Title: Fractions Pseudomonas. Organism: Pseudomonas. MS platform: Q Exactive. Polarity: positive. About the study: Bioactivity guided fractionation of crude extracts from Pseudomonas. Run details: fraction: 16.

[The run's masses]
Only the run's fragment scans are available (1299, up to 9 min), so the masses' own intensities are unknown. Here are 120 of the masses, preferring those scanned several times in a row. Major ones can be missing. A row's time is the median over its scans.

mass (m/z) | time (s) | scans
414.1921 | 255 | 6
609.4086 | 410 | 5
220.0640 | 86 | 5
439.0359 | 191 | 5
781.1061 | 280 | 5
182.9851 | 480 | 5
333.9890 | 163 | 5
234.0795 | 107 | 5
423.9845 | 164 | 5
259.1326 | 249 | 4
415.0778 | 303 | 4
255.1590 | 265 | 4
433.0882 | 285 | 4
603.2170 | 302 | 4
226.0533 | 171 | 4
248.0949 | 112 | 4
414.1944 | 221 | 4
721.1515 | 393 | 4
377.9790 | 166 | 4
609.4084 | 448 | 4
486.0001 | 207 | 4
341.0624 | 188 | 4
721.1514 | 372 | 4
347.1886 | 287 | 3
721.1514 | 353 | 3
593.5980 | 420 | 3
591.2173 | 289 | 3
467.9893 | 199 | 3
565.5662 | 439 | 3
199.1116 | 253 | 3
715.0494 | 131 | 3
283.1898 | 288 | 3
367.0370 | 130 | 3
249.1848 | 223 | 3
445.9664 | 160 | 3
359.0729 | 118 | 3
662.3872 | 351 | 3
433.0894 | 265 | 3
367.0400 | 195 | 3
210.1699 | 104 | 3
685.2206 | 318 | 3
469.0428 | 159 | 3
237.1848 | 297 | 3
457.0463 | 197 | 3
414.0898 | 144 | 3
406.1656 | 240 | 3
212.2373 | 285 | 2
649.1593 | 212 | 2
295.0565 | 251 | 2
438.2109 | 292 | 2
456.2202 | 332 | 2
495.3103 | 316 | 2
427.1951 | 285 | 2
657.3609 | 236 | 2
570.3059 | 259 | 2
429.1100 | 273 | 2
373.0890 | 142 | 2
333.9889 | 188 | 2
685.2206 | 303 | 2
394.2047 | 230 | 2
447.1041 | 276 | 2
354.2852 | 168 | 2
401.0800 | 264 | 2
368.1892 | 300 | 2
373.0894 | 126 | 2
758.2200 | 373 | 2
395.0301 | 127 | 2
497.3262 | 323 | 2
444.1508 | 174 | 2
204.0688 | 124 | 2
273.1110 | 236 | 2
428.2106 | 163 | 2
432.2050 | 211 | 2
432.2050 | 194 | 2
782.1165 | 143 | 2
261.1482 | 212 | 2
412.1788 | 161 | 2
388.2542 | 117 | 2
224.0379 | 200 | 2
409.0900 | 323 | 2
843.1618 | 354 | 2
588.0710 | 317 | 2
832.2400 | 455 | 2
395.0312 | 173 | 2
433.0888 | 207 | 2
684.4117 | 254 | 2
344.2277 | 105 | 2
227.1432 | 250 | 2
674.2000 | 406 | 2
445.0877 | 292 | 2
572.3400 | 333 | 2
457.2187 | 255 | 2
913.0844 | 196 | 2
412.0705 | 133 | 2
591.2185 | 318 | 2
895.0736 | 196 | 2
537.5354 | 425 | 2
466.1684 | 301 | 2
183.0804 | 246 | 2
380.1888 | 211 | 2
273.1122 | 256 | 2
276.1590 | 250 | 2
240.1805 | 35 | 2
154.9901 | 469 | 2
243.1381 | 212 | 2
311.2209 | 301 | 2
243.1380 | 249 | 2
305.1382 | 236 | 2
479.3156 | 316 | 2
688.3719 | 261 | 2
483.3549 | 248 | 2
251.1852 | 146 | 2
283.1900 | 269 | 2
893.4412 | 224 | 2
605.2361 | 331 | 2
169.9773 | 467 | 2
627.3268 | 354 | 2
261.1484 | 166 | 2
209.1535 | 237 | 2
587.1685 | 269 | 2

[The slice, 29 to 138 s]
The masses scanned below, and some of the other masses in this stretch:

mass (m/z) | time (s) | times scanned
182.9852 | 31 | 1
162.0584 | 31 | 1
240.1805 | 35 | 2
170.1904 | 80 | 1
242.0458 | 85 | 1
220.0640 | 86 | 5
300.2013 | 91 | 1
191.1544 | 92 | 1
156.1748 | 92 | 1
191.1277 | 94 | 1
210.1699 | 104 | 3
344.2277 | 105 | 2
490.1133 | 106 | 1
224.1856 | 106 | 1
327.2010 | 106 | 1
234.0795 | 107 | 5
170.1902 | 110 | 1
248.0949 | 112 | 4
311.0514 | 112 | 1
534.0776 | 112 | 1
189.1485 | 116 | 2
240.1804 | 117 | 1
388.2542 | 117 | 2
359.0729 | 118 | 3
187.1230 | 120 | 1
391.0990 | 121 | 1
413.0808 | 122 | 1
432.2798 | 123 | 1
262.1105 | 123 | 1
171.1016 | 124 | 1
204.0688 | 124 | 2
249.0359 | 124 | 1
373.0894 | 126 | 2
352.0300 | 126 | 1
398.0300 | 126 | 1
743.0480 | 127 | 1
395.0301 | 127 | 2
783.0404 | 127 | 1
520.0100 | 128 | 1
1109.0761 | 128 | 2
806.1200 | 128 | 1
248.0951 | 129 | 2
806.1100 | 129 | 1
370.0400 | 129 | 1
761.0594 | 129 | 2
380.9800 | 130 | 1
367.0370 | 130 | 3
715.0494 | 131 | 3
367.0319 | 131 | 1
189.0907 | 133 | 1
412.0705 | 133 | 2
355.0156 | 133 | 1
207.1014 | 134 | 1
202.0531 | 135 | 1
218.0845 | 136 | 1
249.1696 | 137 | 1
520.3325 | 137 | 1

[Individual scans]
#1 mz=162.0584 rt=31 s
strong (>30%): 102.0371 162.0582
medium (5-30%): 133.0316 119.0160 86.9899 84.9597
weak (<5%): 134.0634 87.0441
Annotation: Composition C6H12NO2S+; not identified further. Estimated probability 0.99. Likely class: Carboxylic acids and derivatives.
Peaks: 86.9899 C3H3OS+ loss of C3H9NO; 102.0371 C4H8NS+ loss of C2H4O2; 119.0160 C4H7O2S+ loss of C2H5N; 133.0316 C5H9O2S+ loss of CH3N; 162.0582 C6H12NO2S+ precursor

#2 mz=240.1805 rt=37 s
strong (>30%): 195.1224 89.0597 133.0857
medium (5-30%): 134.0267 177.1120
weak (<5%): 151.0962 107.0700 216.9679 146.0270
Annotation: [M+NH4]+ of C10H22O5, probably 3,6,9,12-Tetraoxatetradecan-1-ol, CCOCCOCCOCCOCCO. Estimated probability 0.72.
Possible structures for C10H22O5 [M+NH4]+ (probability): 3,6,9,12-Tetraoxatetradecan-1-ol, CCOCCOCCOCCOCCO 0.72; not listed 0.28
Peaks: 89.0597 C4H9O2+; 177.1120 C8H17O4+; 195.1224 C8H19O5+ loss of C2H7N

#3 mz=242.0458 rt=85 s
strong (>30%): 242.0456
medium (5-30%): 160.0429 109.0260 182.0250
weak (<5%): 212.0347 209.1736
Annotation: Ion C8H13NNaO4S+, likely [M+Na]+ of C8H13NO4S; structure open. Estimated probability 0.79.
Possible structures for C8H13NO4S [M+Na]+ (probability): CSN1C(=O)C(C(C)O)C1OC(C)=O 0.15; not listed 0.85
Peaks: 109.0260 C4H6NaO2+; 160.0429 C6H10NO2S+ loss of C2H3NaO2; 182.0250 C6H9NNaO2S+ loss of C2H4O2; 212.0347 C7H11NNaO3S+ loss of CH2O; 242.0456 C8H13NNaO4S+ precursor

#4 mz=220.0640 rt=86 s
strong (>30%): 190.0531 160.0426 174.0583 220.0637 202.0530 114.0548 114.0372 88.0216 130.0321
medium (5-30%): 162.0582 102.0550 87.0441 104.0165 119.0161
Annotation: Appears at about the same time as scan 3, and together they fit one molecule, C8H13NO4S, as [M+Na]+ there and [M+H]+ here. That would make the ion C8H14NO4S+.
Peaks: 87.0441 C4H7O2+; 88.0216 C3H6NS+; 102.0550 C4H8NO2+; 104.0165 C3H6NOS+; 114.0372 C5H8NS+; 114.0548 C5H8NO2+; 119.0161 C4H7O2S+; 130.0321 C5H8NOS+ loss of C3H6O3; 160.0426 C6H10NO2S+ loss of C2H4O2; 162.0582 C6H12NO2S+ loss of C2H2O2; 174.0583 C7H12NO2S+ loss of CH2O2; 190.0531 C7H12NO3S+ loss of CH2O; 202.0530 C8H12NO3S+ loss of H2O; 220.0637 C8H14NO4S+ precursor

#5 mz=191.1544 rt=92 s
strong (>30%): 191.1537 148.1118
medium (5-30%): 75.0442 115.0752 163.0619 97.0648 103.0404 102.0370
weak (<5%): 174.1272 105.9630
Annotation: Ion C12H19N2+, likely [M+H]+ of C12H18N2; structure open.

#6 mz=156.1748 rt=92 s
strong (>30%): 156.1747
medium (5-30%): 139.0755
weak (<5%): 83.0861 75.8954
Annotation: Composition C10H22N+; not identified further.

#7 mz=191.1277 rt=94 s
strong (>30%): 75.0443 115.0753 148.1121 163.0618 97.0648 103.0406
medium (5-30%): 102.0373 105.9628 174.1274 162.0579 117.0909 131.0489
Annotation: Ion C9H19O4+, likely [M+H]+ of C9H18O4; structure open. Estimated probability 0.78.
Possible structures for C9H18O4 [M+H]+ (probability): 1-[(2,2-dimethyl-1,3-dioxolan-4-yl)methoxy]propan-2-ol, CC(O)COCC1COC(C)(C)O1 0.12; 4-[(4S)-2,2-dimethyl-1,3-dioxolan-4-yl]butane-1,2-diol, CC1(C)OCC(CCC(O)CO)O1 0.04; not listed 0.84
Peaks: 75.0443 C3H7O2+; 97.0648 C6H9O+; 115.0753 C6H11O2+ loss of C3H8O2; 117.0909 C6H13O2+ loss of C3H6O2

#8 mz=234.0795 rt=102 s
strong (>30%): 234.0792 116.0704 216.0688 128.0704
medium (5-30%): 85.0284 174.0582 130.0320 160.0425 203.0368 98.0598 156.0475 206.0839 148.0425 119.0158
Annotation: Ion C9H16NO4S+, likely [M+H]+ of C9H15NO4S; structure open. Estimated probability 0.85.
Peaks: 85.0284 C4H5O2+; 98.0598 C5H8NO+; 116.0704 C5H10NO2+; 119.0158 C4H7O2S+; 128.0704 C6H10NO2+; 130.0320 C5H8NOS+; 148.0425 C5H10NO2S+ loss of C4H6O2; 156.0475 C7H10NOS+ loss of C2H6O3; 160.0425 C6H10NO2S+ loss of C3H6O2; 174.0582 C7H12NO2S+ loss of C2H4O2; 203.0368 C8H11O4S+ loss of CH5N; 206.0839 C8H16NO3S+ loss of CO; 216.0688 C9H14NO3S+ loss of H2O; 234.0792 C9H16NO4S+ precursor

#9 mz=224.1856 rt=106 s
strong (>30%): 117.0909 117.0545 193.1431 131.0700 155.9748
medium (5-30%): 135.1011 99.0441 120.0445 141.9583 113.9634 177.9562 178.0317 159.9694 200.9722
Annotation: Best ion formula, uncertain: C10H26NO4+. Estimated probability 0.64.
Peaks: 99.0441 C5H7O2+; 117.0545 C5H9O3+; 117.0909 C6H13O2+; 135.1011 C6H15O3+ loss of C4H11NO; 193.1431 C9H21O4+ loss of CH5N

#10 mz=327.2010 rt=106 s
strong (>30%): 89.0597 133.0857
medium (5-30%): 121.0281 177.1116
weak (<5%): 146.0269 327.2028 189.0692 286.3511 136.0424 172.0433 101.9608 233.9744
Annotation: heptaethylene glycol, OCCOCCOCCOCCOCCOCCOCCO; C14H30O8, [M+H]+. No standard was run. Estimated probability 0.94.
Possible structures for C14H30O8 [M+H]+ (probability): heptaethylene glycol, OCCOCCOCCOCCOCCOCCOCCO 0.94; not listed 0.06
Peaks: 89.0597 C4H9O2+ from *CCOCCO; 121.0281 C7H5O2+; 133.0857 C6H13O3+ from *CCOCCOCCO; 177.1116 C8H17O4+ from *CCOCCOCCOCCO; 327.2028 C14H31O8+ precursor

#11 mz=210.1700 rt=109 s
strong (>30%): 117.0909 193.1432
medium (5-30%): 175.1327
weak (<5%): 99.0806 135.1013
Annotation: Ion C9H24NO4+, likely [M+NH4]+ of C9H20O4; structure open. Estimated probability 0.99.
Possible structures for C9H20O4 [M+NH4]+ (probability): 1-[2-(2-hydroxypropoxy)propoxy]propan-2-ol, CC(O)COCC(C)OCC(C)O 0.12; 3-[3-(3-hydroxypropoxy)propoxy]propan-1-ol, OCCCOCCCOCCCO 0.08; not listed 0.80
Peaks: 117.0909 C6H13O2+; 175.1327 C9H19O3+ loss of H2O + NH3; 193.1432 C9H21O4+ loss of NH3

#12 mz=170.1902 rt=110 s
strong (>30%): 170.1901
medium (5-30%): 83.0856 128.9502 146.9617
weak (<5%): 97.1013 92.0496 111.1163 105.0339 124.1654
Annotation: Composition C11H24N+; not identified further.

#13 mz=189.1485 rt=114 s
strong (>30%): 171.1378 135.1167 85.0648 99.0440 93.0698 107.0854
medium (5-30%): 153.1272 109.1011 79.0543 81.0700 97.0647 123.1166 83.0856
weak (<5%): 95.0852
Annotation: Composition C10H21O3+; not identified further. Estimated probability 1.00.
Peaks: 79.0543 C6H7+; 81.0700 C6H9+; 83.0856 C6H11+; 85.0648 C5H9O+; 93.0698 C7H9+; 95.0852 C7H11+; 97.0647 C6H9O+; 99.0440 C5H7O2+; 107.0854 C8H11+; 109.1011 C8H13+; 123.1166 C9H15+; 135.1167 C10H15+ loss of 3 H2O; 153.1272 C10H17O+ loss of 2 H2O; 171.1378 C10H19O2+ loss of H2O

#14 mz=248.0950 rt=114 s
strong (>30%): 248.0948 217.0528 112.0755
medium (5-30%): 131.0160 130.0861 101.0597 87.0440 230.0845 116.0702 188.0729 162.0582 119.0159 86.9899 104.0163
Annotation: Ion C10H18NO4S+, likely [M+H]+ of C10H17NO4S; structure open. Estimated probability 0.86.
Peaks: 86.9899 C3H3OS+; 87.0440 C4H7O2+; 101.0597 C5H9O2+; 104.0163 C3H6NOS+; 112.0755 C6H10NO+; 116.0702 C5H10NO2+; 119.0159 C4H7O2S+; 130.0861 C6H12NO2+; 131.0160 C5H7O2S+; 162.0582 C6H12NO2S+ loss of C4H6O2; 188.0729 C8H14NO2S+ loss of C2H4O2; 217.0528 C9H13O4S+ loss of CH5N; 230.0845 C10H16NO3S+ loss of H2O; 248.0948 C10H18NO4S+ precursor

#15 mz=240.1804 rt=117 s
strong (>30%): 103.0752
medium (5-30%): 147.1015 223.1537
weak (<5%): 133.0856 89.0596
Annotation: Tetraglyme, COCCOCCOCCOCCOC; C10H22O5, [M+NH4]+. No standard was run. Estimated probability 0.97. Likely class: Organooxygen compounds.
Possible structures for C10H22O5 [M+NH4]+ (probability): Tetraglyme, COCCOCCOCCOCCOC 0.97; not listed 0.03
Peaks: 103.0752 C5H11O2+ from *CCOCCOC; 147.1015 C7H15O3+ from *CCOCCOCCOC; 223.1537 C10H23O5+ loss of NH3

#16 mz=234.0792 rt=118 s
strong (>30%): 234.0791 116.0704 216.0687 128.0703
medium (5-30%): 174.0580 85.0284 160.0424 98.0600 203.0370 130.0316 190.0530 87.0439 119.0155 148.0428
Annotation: Ion C9H16NO4S+, likely [M+H]+ of C9H15NO4S; structure open. Estimated probability 0.85.
Peaks: 85.0284 C4H5O2+; 87.0439 C4H7O2+; 98.0600 C5H8NO+; 116.0704 C5H10NO2+; 119.0155 C4H7O2S+; 128.0703 C6H10NO2+; 130.0316 C5H8NOS+; 148.0428 C5H10NO2S+ loss of C4H6O2; 160.0424 C6H10NO2S+ loss of C3H6O2; 174.0580 C7H12NO2S+ loss of C2H4O2; 190.0530 C7H12NO3S+ loss of C2H4O; 203.0370 C8H11O4S+ loss of CH5N; 216.0687 C9H14NO3S+ loss of H2O; 234.0791 C9H16NO4S+ precursor

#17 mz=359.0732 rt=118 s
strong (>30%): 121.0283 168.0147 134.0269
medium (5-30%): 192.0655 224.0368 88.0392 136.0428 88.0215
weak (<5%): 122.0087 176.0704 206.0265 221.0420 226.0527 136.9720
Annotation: Ion C14H19N2O5S2+, likely [M+H]+ of C14H18N2O5S2; structure open. Estimated probability 0.97.
Peaks: 88.0215 C3H6NS+; 88.0392 C3H6NO2+; 121.0283 C7H5O2+; 134.0269 C4H8NO2S+; 136.0428 C4H10NO2S+; 168.0147 C4H10NO2S2+; 192.0655 C10H10NO3+; 224.0368 C10H10NO3S+

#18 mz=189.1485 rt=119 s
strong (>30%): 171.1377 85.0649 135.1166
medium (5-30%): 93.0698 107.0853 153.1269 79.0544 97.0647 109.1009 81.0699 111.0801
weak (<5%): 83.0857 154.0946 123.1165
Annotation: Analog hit: gamma-Decalactone | CCCCCCC1CCC(=O)O1 | [M+H]+ | delta +18.0106 | +H2O. That gives C10H21O3+. The formula is firmer than the structure.
Peaks: 79.0544 C6H7+; 81.0699 C6H9+; 83.0857 C6H11+; 85.0649 C5H9O+; 93.0698 C7H9+; 97.0647 C6H9O+; 107.0853 C8H11+; 109.1009 C8H13+; 111.0801 C7H11O+; 135.1166 C10H15+ loss of 3 H2O; 153.1269 C10H17O+ loss of 2 H2O; 171.1377 C10H19O2+ loss of H2O

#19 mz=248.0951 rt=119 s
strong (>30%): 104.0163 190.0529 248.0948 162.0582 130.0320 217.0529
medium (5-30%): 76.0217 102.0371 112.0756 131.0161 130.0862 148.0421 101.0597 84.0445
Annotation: Ion C10H18NO4S+, likely [M+H]+ of C10H17NO4S; structure open. Estimated probability 0.84.
Possible structures for C10H17NO4S [M+H]+ (probability): COC(=O)C1CSC(C2COC(C)(C)O2)N1 (in silico) 0.13; not listed 0.87
Peaks: 76.0217 C2H6NS+; 84.0445 C4H6NO+; 101.0597 C5H9O2+; 102.0371 C4H8NS+; 104.0163 C3H6NOS+; 112.0756 C6H10NO+; 130.0320 C5H8NOS+; 130.0862 C6H12NO2+; 131.0161 C5H7O2S+; 148.0421 C5H10NO2S+; 162.0582 C6H12NO2S+ loss of C4H6O2; 190.0529 C7H12NO3S+ loss of C3H6O; 217.0529 C9H13O4S+ loss of CH5N; 248.0948 C10H18NO4S+ precursor

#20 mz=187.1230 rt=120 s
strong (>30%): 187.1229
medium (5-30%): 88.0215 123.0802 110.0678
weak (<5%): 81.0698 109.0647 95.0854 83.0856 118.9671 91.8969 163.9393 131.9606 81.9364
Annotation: Small ions: 95.0854 C7H11+, 83.0856 C6H11+, 81.0698 C6H9+. Formula: undetermined. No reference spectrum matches.

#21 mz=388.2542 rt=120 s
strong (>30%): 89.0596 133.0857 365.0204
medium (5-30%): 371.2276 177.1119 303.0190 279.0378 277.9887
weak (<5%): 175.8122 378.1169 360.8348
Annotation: [M+NH4]+ of C16H34O9, probably Octaethylene glycol, OCCOCCOCCOCCOCCOCCOCCOCCO. Estimated probability 0.87.
Possible structures for C16H34O9 [M+NH4]+ (probability): Octaethylene glycol, OCCOCCOCCOCCOCCOCCOCCOCCO 0.87; not listed 0.13
Peaks: 89.0596 C4H9O2+ from *CCOCCO; 133.0857 C6H13O3+ from *CCOCCOCCO; 177.1119 C8H17O4+ from *CCOCCOCCOCCO; 371.2276 C16H35O9+ loss of NH3

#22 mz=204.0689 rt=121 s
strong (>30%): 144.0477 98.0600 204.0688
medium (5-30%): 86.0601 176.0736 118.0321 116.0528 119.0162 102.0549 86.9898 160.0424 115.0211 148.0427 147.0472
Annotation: Composition C8H14NO3S+; not identified further. Estimated probability 1.00.
Peaks: 86.0601 C4H8NO+; 86.9898 C3H3OS+; 98.0600 C5H8NO+; 102.0549 C4H8NO2+; 115.0211 C5H7OS+ loss of C3H7NO2; 116.0528 C5H10NS+ loss of C3H4O3; 118.0321 C4H8NOS+ loss of C4H6O2; 119.0162 C4H7O2S+ loss of C4H7NO; 144.0477 C6H10NOS+ loss of C2H4O2; 147.0472 C6H11O2S+ loss of C2H3NO; 148.0427 C5H10NO2S+ loss of C3H4O; 160.0424 C6H10NO2S+ loss of C2H4O; 176.0736 C7H14NO2S+ loss of CO; 204.0688 C8H14NO3S+ precursor

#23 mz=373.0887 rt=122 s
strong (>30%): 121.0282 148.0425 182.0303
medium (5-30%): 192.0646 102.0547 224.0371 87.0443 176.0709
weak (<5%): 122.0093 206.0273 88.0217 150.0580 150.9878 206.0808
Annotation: Best ion formula, uncertain: C15H21N2O5S2+. This ion alone may not settle the call. Estimated probability 0.89.
Peaks: 87.0443 C4H7O2+; 102.0547 C4H8NO2+; 121.0282 C7H5O2+; 122.0093 C3H8NS2+; 148.0425 C5H10NO2S+; 176.0709 C10H10NO2+; 182.0303 C5H12NO2S2+; 192.0646 C10H10NO3+; 206.0273 C10H8NO2S+; 224.0371 C10H10NO3S+

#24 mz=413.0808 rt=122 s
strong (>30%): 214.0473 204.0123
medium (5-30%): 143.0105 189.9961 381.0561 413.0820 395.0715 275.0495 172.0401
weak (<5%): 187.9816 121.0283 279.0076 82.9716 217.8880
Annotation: Ion C15H22N2NaO6S2+, likely [M+Na]+ of C15H22N2O6S2; structure open. This ion alone may not settle the call. Estimated probability 0.83.
Peaks: 143.0105 C7H4NaO2+; 187.9816 C4H7NNaO2S2+; 204.0123 C5H11NNaO2S2+; 214.0473 C10H9NNaO3+; 275.0495 C8H16N2NaO3S2+; 395.0715 C15H20N2NaO5S2+ loss of H2O; 413.0820 C15H22N2NaO6S2+ precursor

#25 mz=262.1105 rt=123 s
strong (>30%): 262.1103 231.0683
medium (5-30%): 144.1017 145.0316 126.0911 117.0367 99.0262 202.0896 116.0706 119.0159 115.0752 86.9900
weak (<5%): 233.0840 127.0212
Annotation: Ion C11H20NO4S+, likely [M+H]+ of C11H19NO4S; structure open. Estimated probability 0.98.
Peaks: 86.9900 C3H3OS+; 99.0262 C5H7S+; 115.0752 C6H11O2+; 116.0706 C5H10NO2+; 117.0367 C5H9OS+; 119.0159 C4H7O2S+; 126.0911 C7H12NO+; 127.0212 C6H7OS+; 144.1017 C7H14NO2+; 145.0316 C6H9O2S+; 202.0896 C9H16NO2S+ loss of C2H4O2; 231.0683 C10H15O4S+ loss of CH5N; 233.0840 C10H17O4S+ loss of CH3N; 262.1103 C11H20NO4S+ precursor

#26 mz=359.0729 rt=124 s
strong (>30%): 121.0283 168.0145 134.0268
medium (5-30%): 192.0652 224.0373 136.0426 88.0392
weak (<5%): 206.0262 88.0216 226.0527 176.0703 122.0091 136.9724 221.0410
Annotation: Ion C14H19N2O5S2+, likely [M+H]+ of C14H18N2O5S2; structure open. Estimated probability 0.97.
Peaks: 88.0216 C3H6NS+; 88.0392 C3H6NO2+; 121.0283 C7H5O2+; 134.0268 C4H8NO2S+; 136.0426 C4H10NO2S+; 168.0145 C4H10NO2S2+; 192.0652 C10H10NO3+; 206.0262 C10H8NO2S+; 224.0373 C10H10NO3S+

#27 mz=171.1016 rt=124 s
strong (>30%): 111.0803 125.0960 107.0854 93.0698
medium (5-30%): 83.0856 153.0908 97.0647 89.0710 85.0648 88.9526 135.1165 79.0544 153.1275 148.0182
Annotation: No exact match. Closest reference: 3-phenyllactic acid, O=C(O)C(O)Cc1ccccc1 ([M+H]+ 167.0703), shifted by +4.0313 (+H4). Ion C9H15O3+, neutral C9H14O3. The scaffold is a hypothesis.
Peaks: 79.0544 C6H7+ loss of C3H8O3; 83.0856 C6H11+ loss of C3H4O3; 93.0698 C7H9+ loss of C2H6O3; 107.0854 C8H11+ loss of CH2O2 + H2O; 111.0803 C7H11O+ loss of C2H4O2; 125.0960 C8H13O+ loss of CH2O2; 153.0908 C9H13O2+ loss of H2O

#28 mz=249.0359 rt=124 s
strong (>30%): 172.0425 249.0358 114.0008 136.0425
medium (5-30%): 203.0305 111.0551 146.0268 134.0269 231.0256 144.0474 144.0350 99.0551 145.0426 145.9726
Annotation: Ion C8H13N2O3S2+, likely [M+H]+ of C8H12N2O3S2; structure open. Estimated probability 0.95. Likely class: Carboxylic acids and derivatives.
Peaks: 99.0551 C4H7N2O+; 111.0551 C5H7N2O+; 114.0008 C4H4NOS+; 134.0269 C4H8NO2S+; 136.0425 C4H10NO2S+; 144.0474 C6H10NOS+; 145.0426 C5H9N2OS+; 145.9726 C4H4NOS2+; 146.0268 C5H8NO2S+; 172.0425 C7H10NO2S+ loss of CH3NOS; 203.0305 C7H11N2OS2+ loss of CH2O2; 231.0256 C8H11N2O2S2+ loss of H2O; 249.0358 C8H13N2O3S2+ precursor

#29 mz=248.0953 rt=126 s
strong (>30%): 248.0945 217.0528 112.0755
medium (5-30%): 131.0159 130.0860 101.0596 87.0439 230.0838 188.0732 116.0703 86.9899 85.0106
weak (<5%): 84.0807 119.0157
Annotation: Ion C10H18NO4S+, likely [M+H]+ of C10H17NO4S; structure open. Estimated probability 0.86.
Peaks: 84.0807 C5H10N+; 85.0106 C4H5S+; 86.9899 C3H3OS+; 87.0439 C4H7O2+; 101.0596 C5H9O2+; 112.0755 C6H10NO+; 116.0703 C5H10NO2+; 119.0157 C4H7O2S+; 130.0860 C6H12NO2+; 131.0159 C5H7O2S+; 188.0732 C8H14NO2S+ loss of C2H4O2; 217.0528 C9H13O4S+ loss of CH5N; 230.0838 C10H16NO3S+ loss of H2O; 248.0945 C10H18NO4S+ precursor

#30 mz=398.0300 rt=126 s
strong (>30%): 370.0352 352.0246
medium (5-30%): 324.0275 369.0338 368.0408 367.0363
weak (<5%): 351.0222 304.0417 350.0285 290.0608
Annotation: Precursor loses CO to 370.0352, CH2O2 to 352.0246. Ranked ion formulas (unconfirmed): C14H14N3O7P2+, score 0.22; C10H12N3O14+, score 0.20; C17H13NNaO7S+, score 0.14. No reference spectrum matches.

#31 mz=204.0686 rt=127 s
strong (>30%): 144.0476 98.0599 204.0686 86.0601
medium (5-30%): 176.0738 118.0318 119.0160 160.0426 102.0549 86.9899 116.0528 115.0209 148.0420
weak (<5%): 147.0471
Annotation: Composition C8H14NO3S+; not identified further. Estimated probability 1.00.
Peaks: 86.0601 C4H8NO+; 86.9899 C3H3OS+; 98.0599 C5H8NO+; 102.0549 C4H8NO2+; 115.0209 C5H7OS+ loss of C3H7NO2; 116.0528 C5H10NS+ loss of C3H4O3; 118.0318 C4H8NOS+ loss of C4H6O2; 119.0160 C4H7O2S+ loss of C4H7NO; 144.0476 C6H10NOS+ loss of C2H4O2; 147.0471 C6H11O2S+ loss of C2H3NO; 148.0420 C5H10NO2S+ loss of C3H4O; 160.0426 C6H10NO2S+ loss of C2H4O; 176.0738 C7H14NO2S+ loss of CO; 204.0686 C8H14NO3S+ precursor

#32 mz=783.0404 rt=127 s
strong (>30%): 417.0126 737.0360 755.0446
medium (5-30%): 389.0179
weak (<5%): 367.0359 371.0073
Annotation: Precursor loses CO to 755.0446, CH2O2 to 737.0360. Formula: undetermined. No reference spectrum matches.

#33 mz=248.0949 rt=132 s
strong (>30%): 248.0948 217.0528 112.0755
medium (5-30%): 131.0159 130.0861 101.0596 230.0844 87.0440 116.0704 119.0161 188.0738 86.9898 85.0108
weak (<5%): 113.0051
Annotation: Ion C10H18NO4S+, likely [M+H]+ of C10H17NO4S; structure open. Estimated probability 0.86.
Peaks: 85.0108 C4H5S+; 86.9898 C3H3OS+; 87.0440 C4H7O2+; 101.0596 C5H9O2+; 112.0755 C6H10NO+; 113.0051 C5H5OS+; 116.0704 C5H10NO2+; 119.0161 C4H7O2S+; 130.0861 C6H12NO2+; 131.0159 C5H7O2S+; 188.0738 C8H14NO2S+ loss of C2H4O2; 217.0528 C9H13O4S+ loss of CH5N; 230.0844 C10H16NO3S+ loss of H2O; 248.0948 C10H18NO4S+ precursor

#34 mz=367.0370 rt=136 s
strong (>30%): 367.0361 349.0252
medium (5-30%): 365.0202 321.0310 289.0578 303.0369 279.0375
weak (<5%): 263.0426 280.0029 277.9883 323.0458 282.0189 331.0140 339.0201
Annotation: Precursor loses H2O to 349.0252, CH2O2 to 321.0310. Formula: undetermined. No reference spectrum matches.

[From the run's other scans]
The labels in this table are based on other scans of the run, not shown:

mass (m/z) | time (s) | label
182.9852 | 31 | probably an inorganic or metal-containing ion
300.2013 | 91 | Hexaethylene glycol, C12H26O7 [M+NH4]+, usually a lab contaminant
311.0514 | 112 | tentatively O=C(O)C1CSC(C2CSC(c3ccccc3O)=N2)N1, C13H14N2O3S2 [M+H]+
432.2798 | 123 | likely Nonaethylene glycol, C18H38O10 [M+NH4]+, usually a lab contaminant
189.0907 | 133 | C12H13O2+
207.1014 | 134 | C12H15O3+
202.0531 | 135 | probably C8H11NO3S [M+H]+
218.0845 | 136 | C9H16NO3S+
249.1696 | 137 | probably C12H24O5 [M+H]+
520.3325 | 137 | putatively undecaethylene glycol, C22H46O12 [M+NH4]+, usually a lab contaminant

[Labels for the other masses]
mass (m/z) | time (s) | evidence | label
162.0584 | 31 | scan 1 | C6H12NO2S+
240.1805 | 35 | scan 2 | likely 3,6,9,12-Tetraoxatetradecan-1-ol, C10H22O5 [M+NH4]+, usually a lab contaminant
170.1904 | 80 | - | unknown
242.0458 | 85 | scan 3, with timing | probably [M+Na]+ of the molecule that gives 220.0640 (C8H13NO4S)
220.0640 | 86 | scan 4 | probably C8H13NO4S [M+H]+
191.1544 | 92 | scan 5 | probably C12H18N2 [M+H]+
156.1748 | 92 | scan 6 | probably C10H22N+
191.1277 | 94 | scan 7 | probably C9H18O4 [M+H]+
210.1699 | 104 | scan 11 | probably C9H20O4 [M+NH4]+
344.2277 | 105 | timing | probably [M+NH4]+ of the molecule that gives 327.2010 (heptaethylene glycol), usually a lab contaminant
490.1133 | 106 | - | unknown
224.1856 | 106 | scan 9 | tentatively C10H26NO4+
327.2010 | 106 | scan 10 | heptaethylene glycol, C14H30O8 [M+H]+, usually a lab contaminant
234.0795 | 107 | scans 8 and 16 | probably C9H15NO4S [M+H]+
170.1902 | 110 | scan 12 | probably C11H24N+
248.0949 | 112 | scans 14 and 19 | probably C10H17NO4S [M+H]+
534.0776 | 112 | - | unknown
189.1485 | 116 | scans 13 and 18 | C10H21O3+
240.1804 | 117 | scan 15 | Tetraglyme, C10H22O5 [M+NH4]+, usually a lab contaminant
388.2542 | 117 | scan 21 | likely Octaethylene glycol, C16H34O9 [M+NH4]+, usually a lab contaminant
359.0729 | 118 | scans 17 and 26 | probably C14H18N2O5S2 [M+H]+
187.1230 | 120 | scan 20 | unknown
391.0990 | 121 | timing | probably [M+H]+ of the molecule that gives 413.0808 (C15H22N2O6S2)
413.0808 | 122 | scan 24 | probably C15H22N2O6S2 [M+Na]+
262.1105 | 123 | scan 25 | probably C11H19NO4S [M+H]+
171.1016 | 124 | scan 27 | probably C9H14O3 [M+H]+
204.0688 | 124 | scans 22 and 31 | C8H14NO3S+
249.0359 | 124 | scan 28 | probably C8H12N2O3S2 [M+H]+
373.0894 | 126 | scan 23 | tentatively C15H21N2O5S2+
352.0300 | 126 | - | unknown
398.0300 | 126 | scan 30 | unknown
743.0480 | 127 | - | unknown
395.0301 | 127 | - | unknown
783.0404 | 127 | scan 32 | unknown
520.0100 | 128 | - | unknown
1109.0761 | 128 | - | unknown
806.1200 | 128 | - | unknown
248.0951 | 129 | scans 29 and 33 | probably C10H17NO4S [M+H]+
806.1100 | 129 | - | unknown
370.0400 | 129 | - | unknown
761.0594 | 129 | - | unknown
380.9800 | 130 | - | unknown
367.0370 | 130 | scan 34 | unknown
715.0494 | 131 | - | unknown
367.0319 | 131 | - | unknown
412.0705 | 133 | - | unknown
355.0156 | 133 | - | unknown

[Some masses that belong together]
- At 86 s, 2 masses probably come from one molecule, C8H13NO4S: 220.0640 [M+H]+ and 242.0458 [M+Na]+.
- At 106 s, 2 masses probably come from one molecule, heptaethylene glycol (C14H30O8), usually a lab contaminant: 327.2010 [M+H]+ and 344.2277 [M+NH4]+.
- At 122 s, 2 masses probably come from one molecule, C15H22N2O6S2: 413.0808 [M+Na]+ and 391.0990 [M+H]+.